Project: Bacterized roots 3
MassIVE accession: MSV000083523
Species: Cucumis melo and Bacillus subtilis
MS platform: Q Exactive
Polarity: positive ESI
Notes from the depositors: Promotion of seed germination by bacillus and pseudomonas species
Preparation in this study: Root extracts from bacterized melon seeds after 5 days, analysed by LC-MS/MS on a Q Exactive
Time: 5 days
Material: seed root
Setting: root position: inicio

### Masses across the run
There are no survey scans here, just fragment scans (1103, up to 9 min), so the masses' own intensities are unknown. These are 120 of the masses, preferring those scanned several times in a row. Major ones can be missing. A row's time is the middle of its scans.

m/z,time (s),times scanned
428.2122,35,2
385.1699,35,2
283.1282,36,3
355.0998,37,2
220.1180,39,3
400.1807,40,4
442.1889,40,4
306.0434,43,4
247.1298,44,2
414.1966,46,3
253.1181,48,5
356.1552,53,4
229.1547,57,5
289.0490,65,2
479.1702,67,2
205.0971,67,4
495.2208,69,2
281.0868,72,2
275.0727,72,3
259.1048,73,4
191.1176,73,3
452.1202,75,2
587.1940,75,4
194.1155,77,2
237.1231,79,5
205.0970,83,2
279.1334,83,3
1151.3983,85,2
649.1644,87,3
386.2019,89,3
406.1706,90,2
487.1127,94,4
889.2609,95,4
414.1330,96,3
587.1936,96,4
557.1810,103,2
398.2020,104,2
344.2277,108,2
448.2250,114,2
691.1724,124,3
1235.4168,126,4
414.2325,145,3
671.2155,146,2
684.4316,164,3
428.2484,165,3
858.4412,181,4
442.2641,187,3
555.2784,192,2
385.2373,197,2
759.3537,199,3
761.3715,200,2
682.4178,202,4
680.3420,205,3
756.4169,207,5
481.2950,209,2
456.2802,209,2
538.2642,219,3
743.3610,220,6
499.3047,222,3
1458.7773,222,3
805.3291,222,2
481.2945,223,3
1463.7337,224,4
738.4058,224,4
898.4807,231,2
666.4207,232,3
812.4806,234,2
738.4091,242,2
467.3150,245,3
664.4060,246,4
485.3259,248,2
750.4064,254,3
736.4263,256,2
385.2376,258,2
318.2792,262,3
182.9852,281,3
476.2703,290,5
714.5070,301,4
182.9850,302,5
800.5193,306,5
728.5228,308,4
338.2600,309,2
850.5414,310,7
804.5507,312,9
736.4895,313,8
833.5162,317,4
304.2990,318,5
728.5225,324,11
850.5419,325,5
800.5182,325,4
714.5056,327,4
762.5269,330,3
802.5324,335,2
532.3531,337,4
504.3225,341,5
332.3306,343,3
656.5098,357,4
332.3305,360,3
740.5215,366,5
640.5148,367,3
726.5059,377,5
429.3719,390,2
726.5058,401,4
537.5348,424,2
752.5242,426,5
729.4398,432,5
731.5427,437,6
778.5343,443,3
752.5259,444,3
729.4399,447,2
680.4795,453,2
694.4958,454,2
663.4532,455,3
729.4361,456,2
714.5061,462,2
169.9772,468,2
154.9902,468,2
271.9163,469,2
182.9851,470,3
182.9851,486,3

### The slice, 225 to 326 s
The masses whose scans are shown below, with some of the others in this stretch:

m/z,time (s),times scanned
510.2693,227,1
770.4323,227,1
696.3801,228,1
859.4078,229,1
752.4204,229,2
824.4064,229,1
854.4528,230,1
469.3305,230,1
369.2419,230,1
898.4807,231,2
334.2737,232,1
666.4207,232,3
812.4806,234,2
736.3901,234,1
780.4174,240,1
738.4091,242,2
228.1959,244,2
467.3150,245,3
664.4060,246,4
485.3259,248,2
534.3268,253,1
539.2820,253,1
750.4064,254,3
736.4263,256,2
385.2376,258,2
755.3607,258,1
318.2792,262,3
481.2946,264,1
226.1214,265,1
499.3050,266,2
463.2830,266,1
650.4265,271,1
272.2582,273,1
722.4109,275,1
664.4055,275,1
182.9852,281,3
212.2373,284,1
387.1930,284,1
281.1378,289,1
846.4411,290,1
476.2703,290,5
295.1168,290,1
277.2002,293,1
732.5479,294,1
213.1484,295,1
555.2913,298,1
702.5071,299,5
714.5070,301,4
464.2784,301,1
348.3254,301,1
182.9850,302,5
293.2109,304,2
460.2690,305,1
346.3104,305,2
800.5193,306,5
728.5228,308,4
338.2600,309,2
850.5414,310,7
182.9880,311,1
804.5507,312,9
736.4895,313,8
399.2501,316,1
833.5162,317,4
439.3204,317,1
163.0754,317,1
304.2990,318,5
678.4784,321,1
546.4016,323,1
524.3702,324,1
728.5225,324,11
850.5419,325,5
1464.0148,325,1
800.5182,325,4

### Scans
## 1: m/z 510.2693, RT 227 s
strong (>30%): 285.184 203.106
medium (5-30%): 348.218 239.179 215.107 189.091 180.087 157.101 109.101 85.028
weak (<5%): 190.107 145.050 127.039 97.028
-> Ion C26H40NO9+, likely [M+NH4]+ of C26H36O9; structure open. Estimated probability 0.99. Class: Prenol lipids.
Fragment ions:
m/z 85.028 C4H5O2+
m/z 109.101 C8H13+
m/z 157.101 C12H13+
m/z 180.087 C6H14NO5+
m/z 189.091 C12H13O2+
m/z 203.106 C13H15O2+
m/z 215.107 C14H15O2+
m/z 239.179 C18H23+
m/z 285.184 C19H25O2+
m/z 348.218 C20H30NO4+
Structure candidates for C26H36O9 [M+NH4]+, most likely first:
CC(C(=O)O)c1ccc2c(c1)CCC1C(C)(C(=O)OC3OC(CO)C(O)C(O)C3O)CCCC21C (in silico): 19%
something else: 81%

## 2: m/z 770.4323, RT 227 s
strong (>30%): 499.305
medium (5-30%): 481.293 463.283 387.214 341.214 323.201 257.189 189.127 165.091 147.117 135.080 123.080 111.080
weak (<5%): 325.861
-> Ion C39H64NO14+, likely [M+NH4]+ of C39H60O14; structure open. Estimated probability 0.95. Class: Steroids and steroid derivatives.
Fragment ions:
m/z 111.080 C7H11O+
m/z 123.080 C8H11O+
m/z 135.080 C9H11O+
m/z 147.117 C11H15+
m/z 165.091 C10H13O2+
m/z 189.127 C13H17O+
m/z 257.189 C18H25O+
m/z 323.201 C22H27O2+
m/z 387.214 C23H31O5+
m/z 499.305 C30H43O6+

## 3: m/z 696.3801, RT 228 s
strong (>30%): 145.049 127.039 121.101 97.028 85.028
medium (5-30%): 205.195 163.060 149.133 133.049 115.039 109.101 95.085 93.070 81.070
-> Ion C32H58NO15+, likely [M+NH4]+ of C32H54O15; structure open. Estimated probability 0.99. Class: Prenol lipids.
Fragment ions:
m/z 81.070 C6H9+
m/z 85.028 C4H5O2+
m/z 93.070 C7H9+
m/z 95.085 C7H11+
m/z 97.028 C5H5O2+
m/z 109.101 C8H13+
m/z 115.039 C5H7O3+
m/z 121.101 C9H13+
m/z 127.039 C6H7O3+
m/z 133.049 C5H9O4+
m/z 145.049 C6H9O4+
m/z 149.133 C11H17+
m/z 163.060 C6H11O5+
m/z 205.195 C15H25+

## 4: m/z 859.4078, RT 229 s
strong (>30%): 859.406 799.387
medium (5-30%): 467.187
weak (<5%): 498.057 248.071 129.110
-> Ion formula probably C43H64NaO16+. Estimated probability 0.81.
Fragment ions:
m/z 467.187 C21H32NaO10+
m/z 799.387 C41H60NaO14+
m/z 859.406 C43H64NaO16+ precursor

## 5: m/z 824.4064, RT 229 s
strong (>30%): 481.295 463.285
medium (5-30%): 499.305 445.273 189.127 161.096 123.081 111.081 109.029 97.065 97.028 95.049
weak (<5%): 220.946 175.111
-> Ion C41H62NO16+, likely [M+NH4]+ of C41H58O16; structure open. Estimated probability 0.96. Class: Steroids and steroid derivatives.
Fragment ions:
m/z 95.049 C6H7O+
m/z 97.028 C5H5O2+
m/z 97.065 C6H9O+
m/z 109.029 C6H5O2+
m/z 111.081 C7H11O+
m/z 123.081 C8H11O+
m/z 161.096 C11H13O+
m/z 175.111 C12H15O+
m/z 189.127 C13H17O+
m/z 445.273 C30H37O3+
m/z 463.285 C30H39O4+
m/z 481.295 C30H41O5+
m/z 499.305 C30H43O6+
Structure candidates for C41H58O16 [M+NH4]+, most likely first:
CC(=O)OC(C)(C)C=CC(=O)C(C)(O)C1C(O)CC2(C)C3CC=C4C(CC(OC5OC(COC(=O)CC(=O)O)C(O)C(O)C5O)C(=O)C4(C)C)C3(C)C(=O)CC12C (in silico): 21%
something else: 79%

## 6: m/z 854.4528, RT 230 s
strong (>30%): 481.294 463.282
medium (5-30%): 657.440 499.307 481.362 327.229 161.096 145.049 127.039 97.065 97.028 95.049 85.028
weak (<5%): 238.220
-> Ion C43H68NO16+, likely [M+NH4]+ of C43H64O16; structure open. Estimated probability 0.97. Class: Steroids and steroid derivatives.
Fragment ions:
m/z 85.028 C4H5O2+
m/z 95.049 C6H7O+
m/z 97.028 C5H5O2+
m/z 97.065 C6H9O+
m/z 127.039 C6H7O3+
m/z 145.049 C6H9O4+
m/z 161.096 C11H13O+
m/z 463.282 C30H39O4+
m/z 481.294 C30H41O5+
m/z 499.307 C30H43O6+

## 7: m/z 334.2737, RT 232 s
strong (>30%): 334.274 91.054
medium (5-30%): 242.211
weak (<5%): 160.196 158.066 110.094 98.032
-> Ion formula C21H36NO2+; adduct and structure open. Estimated probability 0.99.
Fragment ions:
m/z 91.054 C7H7+
m/z 242.211 C14H28NO2+
m/z 334.274 C21H36NO2+ precursor
Structure candidates, most likely first:
benzyl-(2-decoxy-2-oxoethyl)-dimethylazanium, CCCCCCCCCCOC(=O)C[N+](C)(C)Cc1ccccc1 as [M]+: 39%
benzyl N-tridecylcarbamate, CCCCCCCCCCCCCNC(=O)OCc1ccccc1 as [M+H]+: 11%
benzyl-dimethyl-(3-nonoxy-3-oxopropyl)azanium, CCCCCCCCCOC(=O)CC[N+](C)(C)Cc1ccccc1 as [M]+: 8%
something else: 42%

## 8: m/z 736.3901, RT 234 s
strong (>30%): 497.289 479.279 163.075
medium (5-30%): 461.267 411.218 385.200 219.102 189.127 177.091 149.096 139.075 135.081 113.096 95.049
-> Ion C38H58NO13+, likely [M+NH4]+ of C38H54O13; structure open. Estimated probability 0.99. Class: Steroids and steroid derivatives.
Fragment ions:
m/z 95.049 C6H7O+
m/z 113.096 C7H13O+
m/z 135.081 C9H11O+
m/z 139.075 C8H11O2+
m/z 149.096 C10H13O+
m/z 163.075 C10H11O2+
m/z 177.091 C11H13O2+
m/z 189.127 C13H17O+
m/z 219.102 C13H15O3+
m/z 385.200 C23H29O5+
m/z 411.218 C25H31O5+
m/z 479.279 C30H39O5+
m/z 497.289 C30H41O6+

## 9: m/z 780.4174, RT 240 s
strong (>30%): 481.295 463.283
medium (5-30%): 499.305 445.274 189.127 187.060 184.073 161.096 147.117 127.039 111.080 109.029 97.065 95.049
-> Ion C40H62NO14+, likely [M+NH4]+ of C40H58O14; structure open. Estimated probability 0.94. Class: Steroids and steroid derivatives.
Fragment ions:
m/z 95.049 C6H7O+
m/z 97.065 C6H9O+
m/z 109.029 C6H5O2+
m/z 111.080 C7H11O+
m/z 127.039 C6H7O3+
m/z 147.117 C11H15+
m/z 161.096 C11H13O+
m/z 187.060 C8H11O5+
m/z 189.127 C13H17O+
m/z 463.283 C30H39O4+
m/z 481.295 C30H41O5+
m/z 499.305 C30H43O6+
Structure candidates for C40H58O14 [M+NH4]+, most likely first:
CC(=O)OCC1OC(OC2CC3C(=CCC4C3(C)C(=O)CC3(C)C(C(C)(O)C(=O)C=CC(C)(C)OC(C)=O)C(O)CC43C)C(C)(C)C2=O)C(O)C(O)C1O (in silico): 19%
something else: 81%

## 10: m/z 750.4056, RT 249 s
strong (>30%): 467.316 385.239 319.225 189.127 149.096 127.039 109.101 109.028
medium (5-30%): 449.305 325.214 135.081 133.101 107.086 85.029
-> Ion C39H60NO13+, likely [M+NH4]+ of C39H56O13; structure open. Estimated probability 0.96. Class: Steroids and steroid derivatives.
Fragment ions:
m/z 85.029 C4H5O2+
m/z 107.086 C8H11+
m/z 109.028 C6H5O2+
m/z 109.101 C8H13+
m/z 127.039 C6H7O3+
m/z 133.101 C10H13+
m/z 135.081 C9H11O+
m/z 149.096 C10H13O+
m/z 189.127 C13H17O+
m/z 319.225 C20H31O3+
m/z 385.239 C24H33O4+
m/z 449.305 C30H41O3+
m/z 467.316 C30H43O4+
Structure candidates for C39H56O13 [M+NH4]+, most likely first:
CC(C)=CC1CC(C)(O)C2C(CC3(C)C4CC=C5C(CC(OC6OC(COC(=O)CC(=O)O)C(O)C(O)C6O)C(=O)C5(C)C)C4(C)C(=O)CC23C)O1 (in silico): 19%
something else: 81%

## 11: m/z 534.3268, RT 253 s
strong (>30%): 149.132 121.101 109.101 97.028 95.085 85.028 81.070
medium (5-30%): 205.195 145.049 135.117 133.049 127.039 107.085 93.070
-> Ion C26H48NO10+, likely [M+NH4]+ of C26H44O10; structure open. Estimated probability 1.00. Class: Prenol lipids.
Fragment ions:
m/z 81.070 C6H9+
m/z 85.028 C4H5O2+
m/z 93.070 C7H9+
m/z 95.085 C7H11+
m/z 97.028 C5H5O2+
m/z 107.085 C8H11+
m/z 109.101 C8H13+
m/z 121.101 C9H13+
m/z 127.039 C6H7O3+
m/z 133.049 C5H9O4+
m/z 135.117 C10H15+
m/z 145.049 C6H9O4+
m/z 149.132 C11H17+
m/z 205.195 C15H25+
Structure candidates for C26H44O10 [M+NH4]+, most likely first:
CC1CCC(C(C)(C)OC2OC(COC3OCC(O)C(O)C3O)C(O)C(O)C2O)CC2=C1CCC2C: 8%
C=CC(C)(CCC=C(C)CCC=C(C)C)OC1OC(COC2OCC(O)C(O)C2O)C(O)C(O)C1O (in silico): 4%
something else: 88%

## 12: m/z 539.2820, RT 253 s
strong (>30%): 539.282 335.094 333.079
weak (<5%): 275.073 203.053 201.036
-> Comes out with scan 11, and together they fit one molecule, C26H44O10, as [M+NH4]+ there and [M+Na]+ here. The ion is then C26H44NaO10+.
Fragment ions:
m/z 333.079 C11H18NaO10+
m/z 335.094 C11H20NaO10+
m/z 539.282 C26H44NaO10+ precursor
Structure candidates for C26H44O10 [M+Na]+, most likely first:
CC1CCC(C(C)(C)OC2OC(COC3OCC(O)C(O)C3O)C(O)C(O)C2O)CC2=C1CCC2C: 18%
C=CC(C)(CCC=C(C)CCC=C(C)C)OC1OC(COC2OCC(O)C(O)C2O)C(O)C(O)C1O (in silico): 17%
something else: 65%

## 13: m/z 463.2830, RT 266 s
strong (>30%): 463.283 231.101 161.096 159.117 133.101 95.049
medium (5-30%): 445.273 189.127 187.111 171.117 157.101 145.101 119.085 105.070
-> Ion formula probably C30H39O4+. Estimated probability 0.76.
Fragment ions:
m/z 95.049 C6H7O+
m/z 105.070 C8H9+
m/z 119.085 C9H11+
m/z 133.101 C10H13+
m/z 145.101 C11H13+
m/z 157.101 C12H13+
m/z 159.117 C12H15+
m/z 161.096 C11H13O+
m/z 171.117 C13H15+
m/z 187.111 C13H15O+
m/z 189.127 C13H17O+
m/z 231.101 C14H15O3+
m/z 445.273 C30H37O3+
m/z 463.283 C30H39O4+ precursor
Structure candidates for C30H42O6 [M+H-2H2O]+, most likely first:
C=C(C)C=CC(=O)C(C)(O)C1C(O)CC2(C)C3CC=C4C(CC(O)C(=O)C4(C)C)C3(C)C(=O)CC12C: 17%
something else: 83%

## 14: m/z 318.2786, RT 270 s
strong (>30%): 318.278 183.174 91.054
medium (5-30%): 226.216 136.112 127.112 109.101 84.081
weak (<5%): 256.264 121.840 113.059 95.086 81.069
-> Ion formula C21H36NO+; adduct and structure open. Estimated probability 1.00. Class: Benzene and substituted derivatives.
Fragment ions:
m/z 84.081 C5H10N+
m/z 91.054 C7H7+
m/z 109.101 C8H13+
m/z 127.112 C8H15O+
m/z 136.112 C9H14N+
m/z 183.174 C12H23O+
m/z 226.216 C14H28NO+
m/z 318.278 C21H36NO+ precursor

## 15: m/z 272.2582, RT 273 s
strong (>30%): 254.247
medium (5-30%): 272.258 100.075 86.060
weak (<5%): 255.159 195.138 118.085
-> Ion C16H34NO2+, likely [M+H]+ of C16H33NO2; structure open. Estimated probability 0.81.
Fragment ions:
m/z 86.060 C4H8NO+
m/z 100.075 C5H10NO+
m/z 254.247 C16H32NO+
m/z 272.258 C16H34NO2+ precursor
Structure candidates for C16H33NO2 [M+H]+, most likely first:
CCCCCCCCCCCCN1CCOC(O)C1 (in silico): 11%
something else: 89%

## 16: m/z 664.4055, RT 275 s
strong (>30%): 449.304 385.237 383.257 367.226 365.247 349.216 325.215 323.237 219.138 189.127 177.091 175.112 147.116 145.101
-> Ion C36H58NO10+, likely [M+NH4]+ of C36H54O10; structure open. Estimated probability 0.92. Class: Steroids and steroid derivatives.
Fragment ions:
m/z 145.101 C11H13+
m/z 147.116 C11H15+
m/z 175.112 C12H15O+
m/z 177.091 C11H13O2+
m/z 189.127 C13H17O+
m/z 219.138 C14H19O2+
m/z 323.237 C23H31O+
m/z 325.215 C22H29O2+
m/z 349.216 C24H29O2+
m/z 365.247 C25H33O2+
m/z 367.226 C24H31O3+
m/z 383.257 C25H35O3+
m/z 385.237 C24H33O4+

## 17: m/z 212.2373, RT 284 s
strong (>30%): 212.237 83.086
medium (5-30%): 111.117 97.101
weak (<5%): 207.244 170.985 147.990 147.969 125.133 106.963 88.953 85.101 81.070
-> Ion formula C14H30N+; adduct and structure open. Estimated probability 1.00.
Fragment ions:
m/z 83.086 C6H11+
m/z 97.101 C7H13+
m/z 111.117 C8H15+
m/z 212.237 C14H30N+ precursor

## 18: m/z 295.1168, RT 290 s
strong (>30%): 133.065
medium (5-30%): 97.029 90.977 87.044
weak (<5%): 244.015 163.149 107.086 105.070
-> Ion formula C15H19O6+; adduct and structure open. Estimated probability 1.00.
Fragment ions:
m/z 87.044 C4H7O2+
m/z 97.029 C5H5O2+
m/z 105.070 C8H9+
m/z 107.086 C8H11+
m/z 133.065 C9H9O+
m/z 163.149 C12H19+

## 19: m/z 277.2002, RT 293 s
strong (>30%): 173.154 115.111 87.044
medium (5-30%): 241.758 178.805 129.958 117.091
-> Ion C14H29O5+, likely [M+H]+ of C14H28O5; structure open. Estimated probability 0.99.
Fragment ions:
m/z 87.044 C4H7O2+
m/z 115.111 C7H15O+
m/z 117.091 C6H13O2+
m/z 173.154 C10H21O2+

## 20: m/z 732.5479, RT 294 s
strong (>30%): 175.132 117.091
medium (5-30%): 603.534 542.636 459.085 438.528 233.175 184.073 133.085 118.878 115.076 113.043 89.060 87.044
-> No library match. No confident formula. Low-mass fragments fit 117.091 C6H13O2+, 115.076 C6H11O2+, 89.060 C4H9O2+, 87.044 C4H7O2+.

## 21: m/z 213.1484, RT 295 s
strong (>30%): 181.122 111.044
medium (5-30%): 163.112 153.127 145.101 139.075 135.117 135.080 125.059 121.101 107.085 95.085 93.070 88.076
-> Ion formula C12H21O3+; adduct and structure open. Estimated probability 1.00.
Fragment ions:
m/z 93.070 C7H9+
m/z 95.085 C7H11+
m/z 107.085 C8H11+
m/z 111.044 C6H7O2+
m/z 121.101 C9H13+
m/z 125.059 C7H9O2+
m/z 135.080 C9H11O+
m/z 135.117 C10H15+
m/z 139.075 C8H11O2+
m/z 145.101 C11H13+
m/z 153.127 C10H17O+
m/z 163.112 C11H15O+
m/z 181.122 C11H17O2+

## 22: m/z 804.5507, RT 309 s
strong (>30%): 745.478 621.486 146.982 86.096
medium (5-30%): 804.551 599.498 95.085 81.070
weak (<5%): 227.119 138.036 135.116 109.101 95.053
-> Ion C44H80NNaO8P+, likely [M+Na]+ of C44H80NO8P; structure open. Estimated probability 0.93. Class: Glycerophospholipids.
Fragment ions:
m/z 81.070 C6H9+
m/z 86.096 C5H12N+
m/z 95.085 C7H11+
m/z 146.982 C2H5NaO4P+
m/z 599.498 C37H68NaO4+
m/z 745.478 C41H71NaO8P+
m/z 804.551 C44H80NNaO8P+ precursor

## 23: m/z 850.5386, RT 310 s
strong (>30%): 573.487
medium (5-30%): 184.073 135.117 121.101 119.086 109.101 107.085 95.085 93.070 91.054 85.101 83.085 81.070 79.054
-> Level 3: PI 34:3 | C43H77O13P | [M+NH4]+.
Fragment ions:
m/z 79.054 C6H7+
m/z 81.070 C6H9+
m/z 83.085 C6H11+
m/z 85.101 C6H13+
m/z 91.054 C7H7+
m/z 93.070 C7H9+
m/z 95.085 C7H11+
m/z 107.085 C8H11+
m/z 109.101 C8H13+
m/z 119.086 C9H11+
m/z 121.101 C9H13+
m/z 135.117 C10H15+
m/z 573.487 C37H65O4+

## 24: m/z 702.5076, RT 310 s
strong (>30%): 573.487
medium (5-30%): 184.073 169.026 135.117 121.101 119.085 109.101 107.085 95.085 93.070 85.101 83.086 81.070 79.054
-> Ion formula C38H73NO8P+; adduct and structure open. Estimated probability 0.99. Class: Glycerophospholipids.
Fragment ions:
m/z 79.054 C6H7+
m/z 81.070 C6H9+
m/z 83.086 C6H11+
m/z 85.101 C6H13+
m/z 93.070 C7H9+
m/z 95.085 C7H11+
m/z 107.085 C8H11+
m/z 109.101 C8H13+
m/z 119.085 C9H11+
m/z 121.101 C9H13+
m/z 135.117 C10H15+
m/z 169.026 C4H10O5P+
m/z 184.073 C5H15NO4P+
m/z 573.487 C37H65O4+

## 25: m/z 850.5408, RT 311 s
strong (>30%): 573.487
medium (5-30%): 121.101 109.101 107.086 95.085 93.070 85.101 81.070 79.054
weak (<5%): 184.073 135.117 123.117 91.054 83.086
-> Lipid: PI 34:3 (C43H77O13P, [M+NH4]+).
Fragment ions:
m/z 79.054 C6H7+
m/z 81.070 C6H9+
m/z 83.086 C6H11+
m/z 85.101 C6H13+
m/z 91.054 C7H7+
m/z 93.070 C7H9+
m/z 95.085 C7H11+
m/z 107.086 C8H11+
m/z 109.101 C8H13+
m/z 121.101 C9H13+
m/z 135.117 C10H15+
m/z 573.487 C37H65O4+

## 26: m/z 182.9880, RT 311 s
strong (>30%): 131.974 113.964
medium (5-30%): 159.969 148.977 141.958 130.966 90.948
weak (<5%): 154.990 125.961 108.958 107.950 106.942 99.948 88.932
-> Reads as inorganic or metal-containing ion. Estimated probability 0.80.

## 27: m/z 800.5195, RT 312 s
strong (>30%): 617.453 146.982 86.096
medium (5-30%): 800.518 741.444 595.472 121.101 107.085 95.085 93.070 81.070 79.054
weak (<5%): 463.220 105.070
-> Ion C44H76NNaO8P+, likely [M+Na]+ of C44H76NO8P; structure open. Estimated probability 0.95. Class: Glycerophospholipids.
Fragment ions:
m/z 79.054 C6H7+
m/z 81.070 C6H9+
m/z 86.096 C5H12N+
m/z 93.070 C7H9+
m/z 95.085 C7H11+
m/z 107.085 C8H11+
m/z 121.101 C9H13+
m/z 146.982 C2H5NaO4P+
m/z 741.444 C41H67NaO8P+
m/z 800.518 C44H76NNaO8P+ precursor

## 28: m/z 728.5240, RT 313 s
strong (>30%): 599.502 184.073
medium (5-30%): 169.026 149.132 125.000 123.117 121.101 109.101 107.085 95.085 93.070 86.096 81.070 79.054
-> [M+H]+ of PC 32:3, C40H74NO8P (rule-based lipid annotation). Only the total of carbons and double bonds is known.
Fragment ions:
m/z 79.054 C6H7+
m/z 81.070 C6H9+
m/z 86.096 C5H12N+
m/z 93.070 C7H9+
m/z 95.085 C7H11+
m/z 107.085 C8H11+
m/z 109.101 C8H13+
m/z 121.101 C9H13+
m/z 123.117 C9H15+
m/z 125.000 C2H6O4P+
m/z 149.132 C11H17+
m/z 169.026 C4H10O5P+
m/z 184.073 C5H15NO4P+
m/z 599.502 C39H67O4+

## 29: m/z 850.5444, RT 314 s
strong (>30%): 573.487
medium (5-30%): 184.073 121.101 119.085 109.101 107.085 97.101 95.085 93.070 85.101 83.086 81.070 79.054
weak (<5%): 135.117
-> Lipid: PI 34:3 (C43H77O13P, [M+NH4]+).
Fragment ions:
m/z 79.054 C6H7+
m/z 81.070 C6H9+
m/z 83.086 C6H11+
m/z 85.101 C6H13+
m/z 93.070 C7H9+
m/z 95.085 C7H11+
m/z 97.101 C7H13+
m/z 107.085 C8H11+
m/z 109.101 C8H13+
m/z 119.085 C9H11+
m/z 121.101 C9H13+
m/z 135.117 C10H15+
m/z 573.487 C37H65O4+

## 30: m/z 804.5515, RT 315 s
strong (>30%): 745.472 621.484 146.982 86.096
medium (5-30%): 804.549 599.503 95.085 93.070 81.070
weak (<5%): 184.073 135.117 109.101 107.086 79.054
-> Ion C44H80NNaO8P+, likely [M+Na]+ of C44H80NO8P; structure open. Estimated probability 0.94. Class: Glycerophospholipids.
Fragment ions:
m/z 79.054 C6H7+
m/z 81.070 C6H9+
m/z 86.096 C5H12N+
m/z 93.070 C7H9+
m/z 95.085 C7H11+
m/z 107.086 C8H11+
m/z 146.982 C2H5NaO4P+
m/z 599.503 C39H67O4+
m/z 804.549 C44H80NNaO8P+ precursor

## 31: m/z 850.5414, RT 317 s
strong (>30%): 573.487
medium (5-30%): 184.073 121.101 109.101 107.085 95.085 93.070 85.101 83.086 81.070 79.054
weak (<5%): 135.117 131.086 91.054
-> [M+NH4]+ of PI 34:3, C43H77O13P (rule-based lipid annotation).
Fragment ions:
m/z 79.054 C6H7+
m/z 81.070 C6H9+
m/z 83.086 C6H11+
m/z 85.101 C6H13+
m/z 93.070 C7H9+
m/z 95.085 C7H11+
m/z 107.085 C8H11+
m/z 109.101 C8H13+
m/z 121.101 C9H13+
m/z 135.117 C10H15+
m/z 573.487 C37H65O4+

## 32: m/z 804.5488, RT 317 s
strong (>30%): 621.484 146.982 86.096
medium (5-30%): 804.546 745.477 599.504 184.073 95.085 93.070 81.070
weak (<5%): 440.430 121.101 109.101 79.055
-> Ion C44H80NNaO8P+, likely [M+Na]+ of C44H80NO8P; structure open. Estimated probability 0.94. Class: Glycerophospholipids.
Fragment ions:
m/z 81.070 C6H9+
m/z 86.096 C5H12N+
m/z 93.070 C7H9+
m/z 95.085 C7H11+
m/z 146.982 C2H5NaO4P+
m/z 599.504 C39H67O4+
m/z 745.477 C41H71NaO8P+
m/z 804.546 C44H80NNaO8P+ precursor

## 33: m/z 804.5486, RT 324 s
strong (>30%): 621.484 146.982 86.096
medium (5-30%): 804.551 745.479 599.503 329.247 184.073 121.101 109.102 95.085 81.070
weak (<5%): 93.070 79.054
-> Ion C44H80NNaO8P+, likely [M+Na]+ of C44H80NO8P; structure open. Estimated probability 0.93. Class: Glycerophospholipids.
Fragment ions:
m/z 79.054 C6H7+
m/z 81.070 C6H9+
m/z 86.096 C5H12N+
m/z 95.085 C7H11+
m/z 109.102 C8H13+
m/z 121.101 C9H13+
m/z 146.982 C2H5NaO4P+
m/z 329.247 C22H33O2+
m/z 599.503 C39H67O4+
m/z 745.479 C41H71NaO8P+
m/z 804.551 C44H80NNaO8P+ precursor

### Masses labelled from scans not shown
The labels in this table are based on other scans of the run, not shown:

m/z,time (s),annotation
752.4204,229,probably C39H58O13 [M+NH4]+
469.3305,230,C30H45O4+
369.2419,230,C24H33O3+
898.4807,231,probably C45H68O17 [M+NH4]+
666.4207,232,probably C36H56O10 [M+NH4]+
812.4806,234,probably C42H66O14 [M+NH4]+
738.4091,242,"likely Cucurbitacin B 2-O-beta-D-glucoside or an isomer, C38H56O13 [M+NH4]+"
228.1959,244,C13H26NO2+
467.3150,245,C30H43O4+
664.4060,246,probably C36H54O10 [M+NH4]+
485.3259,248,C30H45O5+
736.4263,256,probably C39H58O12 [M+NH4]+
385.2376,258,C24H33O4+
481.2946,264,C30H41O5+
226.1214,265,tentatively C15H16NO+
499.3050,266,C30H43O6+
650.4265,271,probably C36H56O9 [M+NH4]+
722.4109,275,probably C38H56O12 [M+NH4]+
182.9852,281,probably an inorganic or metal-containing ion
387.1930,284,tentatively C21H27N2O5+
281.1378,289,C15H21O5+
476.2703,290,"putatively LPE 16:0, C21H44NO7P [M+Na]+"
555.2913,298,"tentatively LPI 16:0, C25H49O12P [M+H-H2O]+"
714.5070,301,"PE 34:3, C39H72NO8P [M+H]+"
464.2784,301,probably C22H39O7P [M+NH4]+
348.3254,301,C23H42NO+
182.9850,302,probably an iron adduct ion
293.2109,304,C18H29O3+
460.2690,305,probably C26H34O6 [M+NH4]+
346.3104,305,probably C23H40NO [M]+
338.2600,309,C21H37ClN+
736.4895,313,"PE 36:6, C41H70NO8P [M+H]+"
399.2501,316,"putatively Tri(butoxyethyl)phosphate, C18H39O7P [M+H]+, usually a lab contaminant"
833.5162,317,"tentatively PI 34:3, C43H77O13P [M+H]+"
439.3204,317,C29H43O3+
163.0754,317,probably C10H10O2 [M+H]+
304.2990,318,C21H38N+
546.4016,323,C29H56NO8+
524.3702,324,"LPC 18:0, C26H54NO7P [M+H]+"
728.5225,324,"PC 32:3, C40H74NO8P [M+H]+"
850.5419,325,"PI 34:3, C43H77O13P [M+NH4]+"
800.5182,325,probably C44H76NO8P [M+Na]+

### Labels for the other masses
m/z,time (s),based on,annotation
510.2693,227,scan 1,probably C26H36O9 [M+NH4]+
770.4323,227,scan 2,probably C39H60O14 [M+NH4]+
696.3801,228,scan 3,probably C32H54O15 [M+NH4]+
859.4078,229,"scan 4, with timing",probably [M+Na]+ of the molecule that gives 854.4528 (C43H64O16)
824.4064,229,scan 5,probably C41H58O16 [M+NH4]+
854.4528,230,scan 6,probably C43H64O16 [M+NH4]+
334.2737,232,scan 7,C21H36NO2+
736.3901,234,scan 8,probably C38H54O13 [M+NH4]+
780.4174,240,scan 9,probably C40H58O14 [M+NH4]+
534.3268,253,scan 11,probably C26H44O10 [M+NH4]+
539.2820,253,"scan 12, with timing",probably [M+Na]+ of the molecule that gives 534.3268 (C26H44O10)
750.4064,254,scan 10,probably C39H56O13 [M+NH4]+
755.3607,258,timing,probably [M+Na]+ of the molecule that gives 750.4064 (C39H56O13)
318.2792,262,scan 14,C21H36NO+
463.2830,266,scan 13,tentatively C30H39O4+
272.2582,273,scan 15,probably C16H33NO2 [M+H]+
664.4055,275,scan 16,probably C36H54O10 [M+NH4]+
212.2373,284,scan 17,C14H30N+
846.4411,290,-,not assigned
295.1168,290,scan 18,C15H19O6+
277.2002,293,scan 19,probably C14H28O5 [M+H]+
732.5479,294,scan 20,not assigned
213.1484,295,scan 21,C12H21O3+
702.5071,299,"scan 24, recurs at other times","C38H73NO8P+ (perhaps background, or a peak's tail)"
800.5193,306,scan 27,probably C44H76NO8P [M+Na]+
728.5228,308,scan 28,"PC 32:3, C40H74NO8P [M+H]+"
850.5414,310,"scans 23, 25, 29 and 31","PI 34:3, C43H77O13P [M+NH4]+"
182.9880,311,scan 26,probably an inorganic or metal-containing ion
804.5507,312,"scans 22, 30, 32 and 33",probably C44H80NO8P [M+Na]+
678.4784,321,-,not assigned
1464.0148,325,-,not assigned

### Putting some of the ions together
- At 230 s, 2 masses probably come from one molecule, C43H64O16: 854.4528 [M+NH4]+ and 859.4078 [M+Na]+.
- At 253 s, 2 masses probably come from one molecule, C26H44O10: 534.3268 [M+NH4]+ and 539.2820 [M+Na]+.
- At 254 s, 2 masses probably come from one molecule, C39H56O13: 750.4064 [M+NH4]+ and 755.3607 [M+Na]+.